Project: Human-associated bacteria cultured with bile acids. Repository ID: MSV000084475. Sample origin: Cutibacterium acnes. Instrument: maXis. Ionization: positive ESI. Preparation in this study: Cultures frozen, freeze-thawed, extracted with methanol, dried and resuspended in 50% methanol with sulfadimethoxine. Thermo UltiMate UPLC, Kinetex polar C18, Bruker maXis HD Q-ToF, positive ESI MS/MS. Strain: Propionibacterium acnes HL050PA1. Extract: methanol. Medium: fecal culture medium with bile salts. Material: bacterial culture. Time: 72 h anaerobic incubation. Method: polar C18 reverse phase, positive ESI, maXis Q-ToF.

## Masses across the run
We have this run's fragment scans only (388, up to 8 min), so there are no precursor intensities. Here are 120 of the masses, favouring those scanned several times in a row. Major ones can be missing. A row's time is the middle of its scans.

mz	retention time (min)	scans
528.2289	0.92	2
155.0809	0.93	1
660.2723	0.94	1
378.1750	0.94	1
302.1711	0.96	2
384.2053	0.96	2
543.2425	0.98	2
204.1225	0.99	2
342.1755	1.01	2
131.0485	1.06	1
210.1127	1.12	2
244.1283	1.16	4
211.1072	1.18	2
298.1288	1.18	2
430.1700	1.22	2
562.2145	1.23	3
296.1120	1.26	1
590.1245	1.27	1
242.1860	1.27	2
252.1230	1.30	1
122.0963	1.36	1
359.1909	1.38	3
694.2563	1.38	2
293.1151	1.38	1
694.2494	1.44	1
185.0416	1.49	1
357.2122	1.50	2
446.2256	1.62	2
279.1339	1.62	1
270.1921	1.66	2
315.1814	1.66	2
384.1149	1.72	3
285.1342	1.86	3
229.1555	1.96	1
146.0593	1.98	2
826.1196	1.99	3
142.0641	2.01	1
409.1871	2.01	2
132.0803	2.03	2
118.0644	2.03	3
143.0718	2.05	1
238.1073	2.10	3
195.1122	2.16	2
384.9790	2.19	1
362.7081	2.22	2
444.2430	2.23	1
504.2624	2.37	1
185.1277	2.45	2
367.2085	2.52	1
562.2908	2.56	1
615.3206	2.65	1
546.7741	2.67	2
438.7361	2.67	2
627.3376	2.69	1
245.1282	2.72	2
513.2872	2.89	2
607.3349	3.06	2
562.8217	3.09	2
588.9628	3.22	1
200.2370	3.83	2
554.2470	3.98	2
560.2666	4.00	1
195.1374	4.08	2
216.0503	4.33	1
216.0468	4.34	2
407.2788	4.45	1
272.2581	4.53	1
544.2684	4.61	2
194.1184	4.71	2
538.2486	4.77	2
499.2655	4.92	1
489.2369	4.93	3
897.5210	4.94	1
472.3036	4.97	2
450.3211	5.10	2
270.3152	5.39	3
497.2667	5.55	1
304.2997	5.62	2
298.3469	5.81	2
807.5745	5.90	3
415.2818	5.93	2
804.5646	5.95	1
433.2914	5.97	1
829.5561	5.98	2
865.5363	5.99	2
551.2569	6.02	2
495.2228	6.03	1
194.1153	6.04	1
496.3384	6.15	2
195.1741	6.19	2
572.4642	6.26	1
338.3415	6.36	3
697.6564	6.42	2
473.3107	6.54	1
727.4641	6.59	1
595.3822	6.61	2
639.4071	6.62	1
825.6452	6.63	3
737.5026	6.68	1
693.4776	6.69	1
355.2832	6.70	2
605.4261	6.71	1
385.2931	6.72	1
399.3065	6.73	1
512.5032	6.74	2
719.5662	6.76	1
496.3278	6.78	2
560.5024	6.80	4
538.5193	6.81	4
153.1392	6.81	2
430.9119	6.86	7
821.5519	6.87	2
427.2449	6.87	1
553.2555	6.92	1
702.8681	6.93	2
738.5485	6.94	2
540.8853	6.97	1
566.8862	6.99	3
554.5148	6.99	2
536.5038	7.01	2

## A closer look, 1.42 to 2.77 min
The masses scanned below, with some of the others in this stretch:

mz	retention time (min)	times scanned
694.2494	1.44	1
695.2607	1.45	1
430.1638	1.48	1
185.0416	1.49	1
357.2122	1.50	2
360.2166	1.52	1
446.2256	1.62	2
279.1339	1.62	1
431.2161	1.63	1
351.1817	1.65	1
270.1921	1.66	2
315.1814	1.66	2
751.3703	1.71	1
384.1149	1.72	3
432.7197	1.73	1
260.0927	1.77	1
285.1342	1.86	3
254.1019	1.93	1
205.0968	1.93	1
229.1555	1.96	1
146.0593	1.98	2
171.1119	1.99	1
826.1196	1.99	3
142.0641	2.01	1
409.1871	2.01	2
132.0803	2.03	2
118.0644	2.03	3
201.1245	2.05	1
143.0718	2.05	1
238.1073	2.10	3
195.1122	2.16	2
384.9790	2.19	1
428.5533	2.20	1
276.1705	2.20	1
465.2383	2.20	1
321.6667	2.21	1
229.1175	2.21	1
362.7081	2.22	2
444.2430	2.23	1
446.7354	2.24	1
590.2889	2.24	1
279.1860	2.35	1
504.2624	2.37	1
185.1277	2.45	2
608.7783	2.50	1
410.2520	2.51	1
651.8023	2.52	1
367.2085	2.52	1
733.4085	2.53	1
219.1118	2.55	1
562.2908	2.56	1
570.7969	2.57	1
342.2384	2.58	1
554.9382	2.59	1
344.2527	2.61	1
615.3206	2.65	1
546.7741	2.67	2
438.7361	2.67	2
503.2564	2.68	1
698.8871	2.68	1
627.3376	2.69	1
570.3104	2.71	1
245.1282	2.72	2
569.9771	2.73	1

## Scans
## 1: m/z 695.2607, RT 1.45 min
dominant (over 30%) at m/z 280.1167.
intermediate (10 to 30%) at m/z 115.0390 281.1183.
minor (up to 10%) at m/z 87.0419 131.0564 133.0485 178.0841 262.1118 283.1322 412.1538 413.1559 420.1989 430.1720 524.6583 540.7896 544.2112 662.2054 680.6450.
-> Best ion formula, uncertain: C29H44NO18+. The selected precursor is its M+1 isotope peak. Confidence 0.51.

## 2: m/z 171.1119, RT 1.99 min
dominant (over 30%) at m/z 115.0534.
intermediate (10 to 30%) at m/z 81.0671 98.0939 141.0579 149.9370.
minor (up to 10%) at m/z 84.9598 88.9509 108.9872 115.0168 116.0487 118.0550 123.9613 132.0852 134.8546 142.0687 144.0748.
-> Best ion formula, uncertain: C8H15N2O2+. Some main peaks are unassigned, so the spectrum may be mixed.

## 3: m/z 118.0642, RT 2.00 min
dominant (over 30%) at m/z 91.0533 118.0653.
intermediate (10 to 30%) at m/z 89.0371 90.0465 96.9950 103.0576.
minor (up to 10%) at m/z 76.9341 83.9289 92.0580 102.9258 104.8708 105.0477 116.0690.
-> Losses from the precursor: HCN to 91.0533. Low-mass fragments fit 91.0533 C7H7+. Possible markers: 91.0533 (benzyl or tropylium).

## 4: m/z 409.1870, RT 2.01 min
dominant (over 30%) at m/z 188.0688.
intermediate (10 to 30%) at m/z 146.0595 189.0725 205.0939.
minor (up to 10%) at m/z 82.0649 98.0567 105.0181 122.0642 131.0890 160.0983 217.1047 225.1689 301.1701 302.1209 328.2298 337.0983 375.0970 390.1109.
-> C22H25N4O4+; most likely C22H24N4O4 as [M+H]+. No structure assigned. Confidence 0.81.
Peak assignments: 82.0649: C5H8N+ | 105.0181: C3H5O4+ | 146.0595: C9H8NO+ | 188.0688: C9H8N4O+• | 301.1701: C21H21N2+

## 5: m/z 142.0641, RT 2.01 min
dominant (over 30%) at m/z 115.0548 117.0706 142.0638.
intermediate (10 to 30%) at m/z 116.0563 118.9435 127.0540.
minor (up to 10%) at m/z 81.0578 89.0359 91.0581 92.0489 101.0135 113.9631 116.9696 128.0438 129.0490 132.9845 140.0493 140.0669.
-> Low-mass fragments fit 127.0540 C10H7+.

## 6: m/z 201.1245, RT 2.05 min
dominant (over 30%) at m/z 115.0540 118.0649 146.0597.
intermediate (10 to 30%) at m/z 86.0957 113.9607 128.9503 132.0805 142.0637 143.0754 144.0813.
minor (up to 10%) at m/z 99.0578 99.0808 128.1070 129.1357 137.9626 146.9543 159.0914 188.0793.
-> Best ion formula, uncertain: C9H17N2O3+. This scan alone may not settle the call. Some main peaks are unassigned, so the spectrum may be mixed.

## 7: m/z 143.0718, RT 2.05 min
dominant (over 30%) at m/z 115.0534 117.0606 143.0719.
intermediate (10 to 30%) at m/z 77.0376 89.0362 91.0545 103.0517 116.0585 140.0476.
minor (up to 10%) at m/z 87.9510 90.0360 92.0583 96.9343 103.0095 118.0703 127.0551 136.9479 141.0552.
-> Low-mass fragments fit 115.0534 C9H7+, 91.0545 C7H7+, 77.0376 C6H5+. Possible markers: 91.0545 (benzyl or tropylium).

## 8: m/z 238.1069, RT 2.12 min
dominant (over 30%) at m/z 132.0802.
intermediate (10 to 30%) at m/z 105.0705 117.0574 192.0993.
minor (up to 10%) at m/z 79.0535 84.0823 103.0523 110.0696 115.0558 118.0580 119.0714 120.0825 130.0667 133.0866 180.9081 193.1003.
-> C12H16NO4+; most likely C12H15NO4 as [M+H]+. No structure assigned. This scan alone may not settle the call. Confidence 0.92.
Peak assignments: 105.0705: C8H9+ | 117.0574: C8H7N+• | 132.0802: C9H10N+
Candidates for C12H15NO4 [M+H]+, with the chance of each: 2-[(2-methoxyacetyl)amino]-3-phenylpropanoic acid, COCC(=O)NC(Cc1ccccc1)C(=O)O (0.12) | N-lactoyl-phenylalanine, CC(O)C(=O)NC(Cc1ccccc1)C(=O)O (0.05) | other (0.83)

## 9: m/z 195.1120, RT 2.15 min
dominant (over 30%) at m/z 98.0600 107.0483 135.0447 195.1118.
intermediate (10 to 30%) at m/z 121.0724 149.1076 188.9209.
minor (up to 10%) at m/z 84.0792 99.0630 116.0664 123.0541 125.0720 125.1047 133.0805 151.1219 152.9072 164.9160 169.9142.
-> The ion is C10H15N2O2+. This scan alone may not settle the call. Confidence 0.94.
Peak assignments: 98.0600: C5H8NO+ loss of C5H7NO | 107.0483: C7H7O+ loss of C3H8N2O | 123.0541: C6H7N2O+ loss of C4H8O | 149.1076: C9H13N2+ loss of CH2O2 | 151.1219: C9H15N2+ loss of CO2 | 195.1118: precursor

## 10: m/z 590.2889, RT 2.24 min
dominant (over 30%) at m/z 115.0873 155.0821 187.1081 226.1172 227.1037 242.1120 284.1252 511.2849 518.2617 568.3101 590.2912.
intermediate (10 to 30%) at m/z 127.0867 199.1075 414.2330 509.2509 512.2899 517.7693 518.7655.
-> Low-mass fragments fit 127.0867 C6H11N2O+.

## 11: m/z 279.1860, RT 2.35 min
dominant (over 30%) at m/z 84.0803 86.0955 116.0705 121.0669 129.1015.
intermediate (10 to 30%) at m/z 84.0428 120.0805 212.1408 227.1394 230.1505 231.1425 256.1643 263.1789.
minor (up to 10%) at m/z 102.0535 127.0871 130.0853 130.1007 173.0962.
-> Low-mass fragments fit 120.0805 C8H10N+, 116.0705 C5H10NO2+, 84.0803 C5H10N+. Possible markers: 120.0805 (phenylalanine immonium), 84.0803 (lysine or pipecolate immonium).

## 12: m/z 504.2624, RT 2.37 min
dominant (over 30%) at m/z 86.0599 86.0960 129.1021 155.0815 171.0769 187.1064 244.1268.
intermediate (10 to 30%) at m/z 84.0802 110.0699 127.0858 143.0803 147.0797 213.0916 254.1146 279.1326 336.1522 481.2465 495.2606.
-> Low-mass fragments fit 143.0803 C6H11N2O2+, 129.1021 C6H13N2O+, 86.0960 C5H12N+, 86.0599 C4H8NO+, 84.0802 C5H10N+. Possible markers: 86.0960 (leucine or isoleucine immonium), 84.0802 (lysine or pipecolate immonium).

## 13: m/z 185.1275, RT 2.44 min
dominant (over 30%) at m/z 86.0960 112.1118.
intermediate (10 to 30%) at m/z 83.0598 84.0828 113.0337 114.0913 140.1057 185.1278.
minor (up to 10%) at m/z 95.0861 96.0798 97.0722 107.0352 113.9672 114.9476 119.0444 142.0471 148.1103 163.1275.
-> The ion is C9H17N2O2+. Confidence 0.96. Likely class: Carboxylic acids and derivatives. This scan alone may not settle the call.
Peak assignments: 83.0598: C4H7N2+ | 86.0960: C5H12N+ loss of C4H5NO2 | 95.0861: C7H11+ loss of C2H6N2O2 | 96.0798: C6H10N+ loss of C3H7NO2 | 112.1118: C7H14N+ loss of C2H3NO2 | 113.0337: C4H5N2O2+ loss of C5H12 | 114.0913: C6H12NO+ loss of C3H5NO | 140.1057: C8H14NO+ loss of CH3NO | 185.1278: precursor
Candidates for C9H16N2O2 [M+H]+, with the chance of each: 3-methyl-6-(2-methylpropyl)piperazine-2,5-dione, CC(C)CC1NC(=O)C(C)NC1=O (0.07) | 3-[(2S)-Butan-2-yl]-6-methylpiperazine-2,5-dione, CCC(C)C1NC(=O)C(C)NC1=O (0.03) | other (0.90)

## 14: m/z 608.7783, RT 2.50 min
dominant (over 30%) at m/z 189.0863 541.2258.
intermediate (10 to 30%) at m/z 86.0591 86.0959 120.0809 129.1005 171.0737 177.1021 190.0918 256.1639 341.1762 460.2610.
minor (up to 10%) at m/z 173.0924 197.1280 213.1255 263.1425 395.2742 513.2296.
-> Low-mass fragments fit 120.0809 C8H10N+, 86.0959 C5H12N+, 86.0591 C4H8NO+. Possible markers: 86.0959 (leucine or isoleucine immonium).

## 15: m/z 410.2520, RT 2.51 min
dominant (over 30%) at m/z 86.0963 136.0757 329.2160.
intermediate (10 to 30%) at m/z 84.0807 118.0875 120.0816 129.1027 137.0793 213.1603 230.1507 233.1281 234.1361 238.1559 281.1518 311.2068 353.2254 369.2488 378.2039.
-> Low-mass fragments fit 136.0757 C8H10NO+, 129.1027 C6H13N2O+, 86.0963 C5H12N+, 84.0807 C5H10N+. Possible markers: 136.0757 (tyrosine immonium), 86.0963 (leucine or isoleucine immonium), 84.0807 (lysine or pipecolate immonium).

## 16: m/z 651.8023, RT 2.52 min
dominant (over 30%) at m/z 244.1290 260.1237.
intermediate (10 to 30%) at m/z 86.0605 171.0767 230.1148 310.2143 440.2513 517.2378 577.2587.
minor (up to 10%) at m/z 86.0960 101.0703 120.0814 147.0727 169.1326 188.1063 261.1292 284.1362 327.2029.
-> Low-mass fragments fit 101.0703 C4H9N2O+, 86.0960 C5H12N+, 86.0605 C4H8NO+.

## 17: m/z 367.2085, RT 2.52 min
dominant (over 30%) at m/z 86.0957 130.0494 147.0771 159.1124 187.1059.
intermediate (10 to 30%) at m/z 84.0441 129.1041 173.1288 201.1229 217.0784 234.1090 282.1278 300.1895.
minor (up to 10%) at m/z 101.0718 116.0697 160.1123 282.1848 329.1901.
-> Low-mass fragments fit 160.1123 C11H14N+, 130.0494 C5H8NO3+, 116.0697 C5H10NO2+, 86.0957 C5H12N+, 84.0441 C4H6NO+. Possible markers: 86.0957 (leucine or isoleucine immonium), 84.0441 (glutamate or glutamine fragment).

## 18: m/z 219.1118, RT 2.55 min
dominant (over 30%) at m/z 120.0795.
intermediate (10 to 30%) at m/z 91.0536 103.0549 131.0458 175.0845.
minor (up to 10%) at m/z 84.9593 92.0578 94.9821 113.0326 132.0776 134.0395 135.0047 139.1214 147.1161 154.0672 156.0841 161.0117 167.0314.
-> C12H15N2O2+; most likely C12H14N2O2 as [M+H]+. No structure assigned. This scan alone may not settle the call. Confidence 0.92.
Peak assignments: 91.0536: C7H7+ | 120.0795: C8H10N+ loss of C4H5NO2 | 147.1161: C11H15+ loss of CN2O2
Candidates for C12H14N2O2 [M+H]+, with the chance of each: Cyclo(L-Phe-Ala), CC1NC(=O)C(Cc2ccccc2)NC1=O (0.40) | other (0.60)

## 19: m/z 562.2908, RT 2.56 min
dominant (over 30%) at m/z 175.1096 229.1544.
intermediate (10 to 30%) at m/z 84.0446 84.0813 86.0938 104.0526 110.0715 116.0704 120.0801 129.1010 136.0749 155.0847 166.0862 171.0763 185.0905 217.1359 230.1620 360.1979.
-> C24H44N5O8S+; most likely C24H43N5O8S as [M+H]+. No structure assigned. This scan alone may not settle the call. Confidence 0.92.
Peak assignments: 84.0446: C4H6NO+ | 84.0813: C5H10N+ | 104.0526: C4H10NS+ | 110.0715: C5H8N3+ | 116.0704: C5H10NO2+ | 120.0801: C8H10N+ | 129.1010: C6H13N2O+ | 136.0749: C8H10NO+ | 155.0847: C12H11+ | 166.0862: C9H12NO2+ | 171.0763: C7H11N2O3+ | 175.1096: C10H13N3+• | 185.0905: C8H13N2O3+ | 217.1359: C10H21N2OS+ | 229.1544: C11H21N2O3+ | 360.1979: C21H30NO2S+

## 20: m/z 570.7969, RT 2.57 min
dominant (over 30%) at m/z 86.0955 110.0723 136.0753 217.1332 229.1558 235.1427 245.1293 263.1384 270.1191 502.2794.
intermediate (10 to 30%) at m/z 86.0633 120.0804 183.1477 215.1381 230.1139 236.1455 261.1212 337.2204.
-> Low-mass fragments fit 120.0804 C8H10N+, 86.0955 C5H12N+. Possible markers: 120.0804 (phenylalanine immonium), 86.0955 (leucine or isoleucine immonium).

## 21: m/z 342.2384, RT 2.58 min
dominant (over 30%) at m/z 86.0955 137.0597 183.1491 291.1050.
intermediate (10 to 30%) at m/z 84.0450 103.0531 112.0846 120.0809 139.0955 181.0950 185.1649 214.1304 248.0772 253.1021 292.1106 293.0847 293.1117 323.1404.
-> C17H32N3O4+; most likely C17H31N3O4 as [M+H]+. No structure assigned. Confidence 0.71.
Peak assignments: 84.0450: C4H6NO+ | 86.0955: C5H12N+ | 103.0531: C8H7+ | 120.0809: C8H10N+ | 137.0597: C8H9O2+ | 183.1491: C10H19N2O+ | 185.1649: C10H21N2O+

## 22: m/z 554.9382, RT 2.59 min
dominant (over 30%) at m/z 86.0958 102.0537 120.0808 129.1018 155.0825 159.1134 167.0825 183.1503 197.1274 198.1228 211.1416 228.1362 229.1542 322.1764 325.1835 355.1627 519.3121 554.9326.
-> Low-mass fragments fit 120.0808 C8H10N+, 102.0537 C4H8NO2+, 86.0958 C5H12N+. Possible markers: 120.0808 (phenylalanine immonium), 86.0958 (leucine or isoleucine immonium).

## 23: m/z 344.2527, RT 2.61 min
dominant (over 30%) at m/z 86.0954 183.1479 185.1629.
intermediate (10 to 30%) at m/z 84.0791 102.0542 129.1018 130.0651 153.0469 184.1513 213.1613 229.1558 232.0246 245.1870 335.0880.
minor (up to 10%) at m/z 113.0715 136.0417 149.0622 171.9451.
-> Best ion formula, uncertain: C17H34N3O4+. This scan alone may not settle the call. Confidence 0.84.
Peak assignments: 86.0954: C5H12N+ | 102.0542: C4H8NO2+ | 113.0715: C5H9N2O+ | 129.1018: C6H13N2O+ | 130.0651: C9H8N+ | 183.1479: C10H19N2O+ | 229.1558: C14H19N3+• | 245.1870: C15H23N3+•

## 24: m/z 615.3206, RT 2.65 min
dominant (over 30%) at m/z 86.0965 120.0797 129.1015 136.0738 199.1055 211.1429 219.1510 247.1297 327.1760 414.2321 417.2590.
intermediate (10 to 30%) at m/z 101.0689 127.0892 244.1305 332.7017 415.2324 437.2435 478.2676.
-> Low-mass fragments fit 120.0797 C8H10N+, 86.0965 C5H12N+. Possible markers: 120.0797 (phenylalanine immonium), 86.0965 (leucine or isoleucine immonium).

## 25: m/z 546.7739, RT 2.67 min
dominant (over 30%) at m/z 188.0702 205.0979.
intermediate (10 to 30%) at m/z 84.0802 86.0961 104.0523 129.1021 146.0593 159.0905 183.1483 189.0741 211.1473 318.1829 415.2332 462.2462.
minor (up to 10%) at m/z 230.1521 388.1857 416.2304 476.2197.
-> Low-mass fragments fit 159.0905 C10H11N2+, 129.1021 C6H13N2O+, 86.0961 C5H12N+, 84.0802 C5H10N+. Possible markers: 159.0905 (tryptophan immonium).

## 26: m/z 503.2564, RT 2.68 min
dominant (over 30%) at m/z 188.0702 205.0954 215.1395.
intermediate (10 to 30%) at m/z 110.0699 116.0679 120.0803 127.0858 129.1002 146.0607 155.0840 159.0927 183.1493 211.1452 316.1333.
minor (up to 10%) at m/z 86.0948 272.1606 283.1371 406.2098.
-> Low-mass fragments fit 120.0803 C8H10N+.

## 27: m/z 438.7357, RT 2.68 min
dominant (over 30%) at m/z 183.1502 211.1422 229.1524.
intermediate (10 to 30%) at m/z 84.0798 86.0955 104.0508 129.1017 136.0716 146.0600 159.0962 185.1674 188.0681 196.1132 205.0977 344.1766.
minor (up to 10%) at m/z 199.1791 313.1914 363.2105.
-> Low-mass fragments fit 86.0955 C5H12N+, 84.0798 C5H10N+. Possible markers: 84.0798 (lysine or pipecolate immonium).

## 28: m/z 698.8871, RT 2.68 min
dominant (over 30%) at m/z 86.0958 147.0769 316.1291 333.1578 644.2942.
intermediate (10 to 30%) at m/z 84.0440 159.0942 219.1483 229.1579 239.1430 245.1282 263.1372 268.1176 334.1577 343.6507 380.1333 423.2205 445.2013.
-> Low-mass fragments fit 86.0958 C5H12N+, 84.0440 C4H6NO+. Possible markers: 86.0958 (leucine or isoleucine immonium), 84.0440 (glutamate or glutamine fragment).

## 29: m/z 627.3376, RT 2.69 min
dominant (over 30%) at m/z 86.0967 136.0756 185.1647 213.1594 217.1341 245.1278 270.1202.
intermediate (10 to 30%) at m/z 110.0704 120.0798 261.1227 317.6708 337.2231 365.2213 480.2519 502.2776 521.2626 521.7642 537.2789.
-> Low-mass fragments fit 136.0756 C8H10NO+, 120.0798 C8H10N+, 110.0704 C5H8N3+, 86.0967 C5H12N+. Possible markers: 136.0756 (tyrosine immonium), 120.0798 (phenylalanine immonium), 86.0967 (leucine or isoleucine immonium).

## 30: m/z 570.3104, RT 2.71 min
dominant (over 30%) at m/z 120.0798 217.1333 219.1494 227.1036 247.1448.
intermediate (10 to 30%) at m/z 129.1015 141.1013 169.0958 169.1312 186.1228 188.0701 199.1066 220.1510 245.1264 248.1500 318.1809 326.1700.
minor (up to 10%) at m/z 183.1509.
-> Low-mass fragments fit 120.0798 C8H10N+. Possible markers: 120.0798 (phenylalanine immonium).

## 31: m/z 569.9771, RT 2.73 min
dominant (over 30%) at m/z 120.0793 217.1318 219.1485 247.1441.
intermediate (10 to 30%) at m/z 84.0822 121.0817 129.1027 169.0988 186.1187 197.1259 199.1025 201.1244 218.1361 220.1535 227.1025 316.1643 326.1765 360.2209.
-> Low-mass fragments fit 129.1027 C6H13N2O+.

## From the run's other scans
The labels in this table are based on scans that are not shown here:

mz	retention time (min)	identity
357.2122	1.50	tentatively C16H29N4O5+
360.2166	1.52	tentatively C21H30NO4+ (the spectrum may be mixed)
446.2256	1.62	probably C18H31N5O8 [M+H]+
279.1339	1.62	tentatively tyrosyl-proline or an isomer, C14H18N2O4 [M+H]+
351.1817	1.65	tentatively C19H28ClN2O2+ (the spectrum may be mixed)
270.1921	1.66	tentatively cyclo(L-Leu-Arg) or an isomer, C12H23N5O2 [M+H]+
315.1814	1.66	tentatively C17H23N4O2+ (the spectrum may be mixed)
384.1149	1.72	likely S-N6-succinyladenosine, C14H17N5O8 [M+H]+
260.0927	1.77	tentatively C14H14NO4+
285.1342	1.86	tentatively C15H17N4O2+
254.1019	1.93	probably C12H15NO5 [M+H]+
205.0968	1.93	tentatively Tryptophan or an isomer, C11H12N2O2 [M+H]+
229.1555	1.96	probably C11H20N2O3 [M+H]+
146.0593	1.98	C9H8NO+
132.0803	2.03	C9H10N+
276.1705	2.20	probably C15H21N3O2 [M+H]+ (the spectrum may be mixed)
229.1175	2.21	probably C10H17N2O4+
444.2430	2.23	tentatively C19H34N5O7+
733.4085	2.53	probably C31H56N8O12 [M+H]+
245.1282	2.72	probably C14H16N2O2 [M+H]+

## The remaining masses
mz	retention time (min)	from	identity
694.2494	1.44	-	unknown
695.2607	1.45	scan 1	perhaps an isotope peak of C29H44NO18+
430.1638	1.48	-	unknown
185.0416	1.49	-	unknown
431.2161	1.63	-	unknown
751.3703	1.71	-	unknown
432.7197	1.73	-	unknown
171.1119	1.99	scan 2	tentatively C8H15N2O2+ (the spectrum may be mixed)
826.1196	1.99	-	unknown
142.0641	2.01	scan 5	unknown
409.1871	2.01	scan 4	probably C22H24N4O4 [M+H]+
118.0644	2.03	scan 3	unknown
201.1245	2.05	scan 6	tentatively C9H17N2O3+ (the spectrum may be mixed)
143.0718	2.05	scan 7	unknown
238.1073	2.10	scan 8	probably C12H15NO4 [M+H]+
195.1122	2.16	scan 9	probably C10H15N2O2+
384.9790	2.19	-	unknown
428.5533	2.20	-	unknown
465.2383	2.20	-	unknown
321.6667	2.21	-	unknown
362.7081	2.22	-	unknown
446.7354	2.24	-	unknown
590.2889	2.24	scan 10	unknown
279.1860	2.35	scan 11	unknown
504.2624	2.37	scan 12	unknown
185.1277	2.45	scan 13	probably C9H17N2O2+
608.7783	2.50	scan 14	unknown
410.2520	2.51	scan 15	unknown
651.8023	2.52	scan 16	unknown
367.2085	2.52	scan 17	unknown
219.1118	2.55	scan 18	probably C12H14N2O2 [M+H]+
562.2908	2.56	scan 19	probably C24H43N5O8S [M+H]+
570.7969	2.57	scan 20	unknown
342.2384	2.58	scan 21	probably C17H31N3O4 [M+H]+
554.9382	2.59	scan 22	unknown
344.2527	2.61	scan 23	tentatively C17H34N3O4+
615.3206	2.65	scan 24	unknown
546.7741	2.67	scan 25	unknown
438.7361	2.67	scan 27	unknown
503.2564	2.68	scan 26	unknown
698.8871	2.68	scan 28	unknown
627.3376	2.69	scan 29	unknown
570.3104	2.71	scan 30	unknown
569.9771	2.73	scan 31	unknown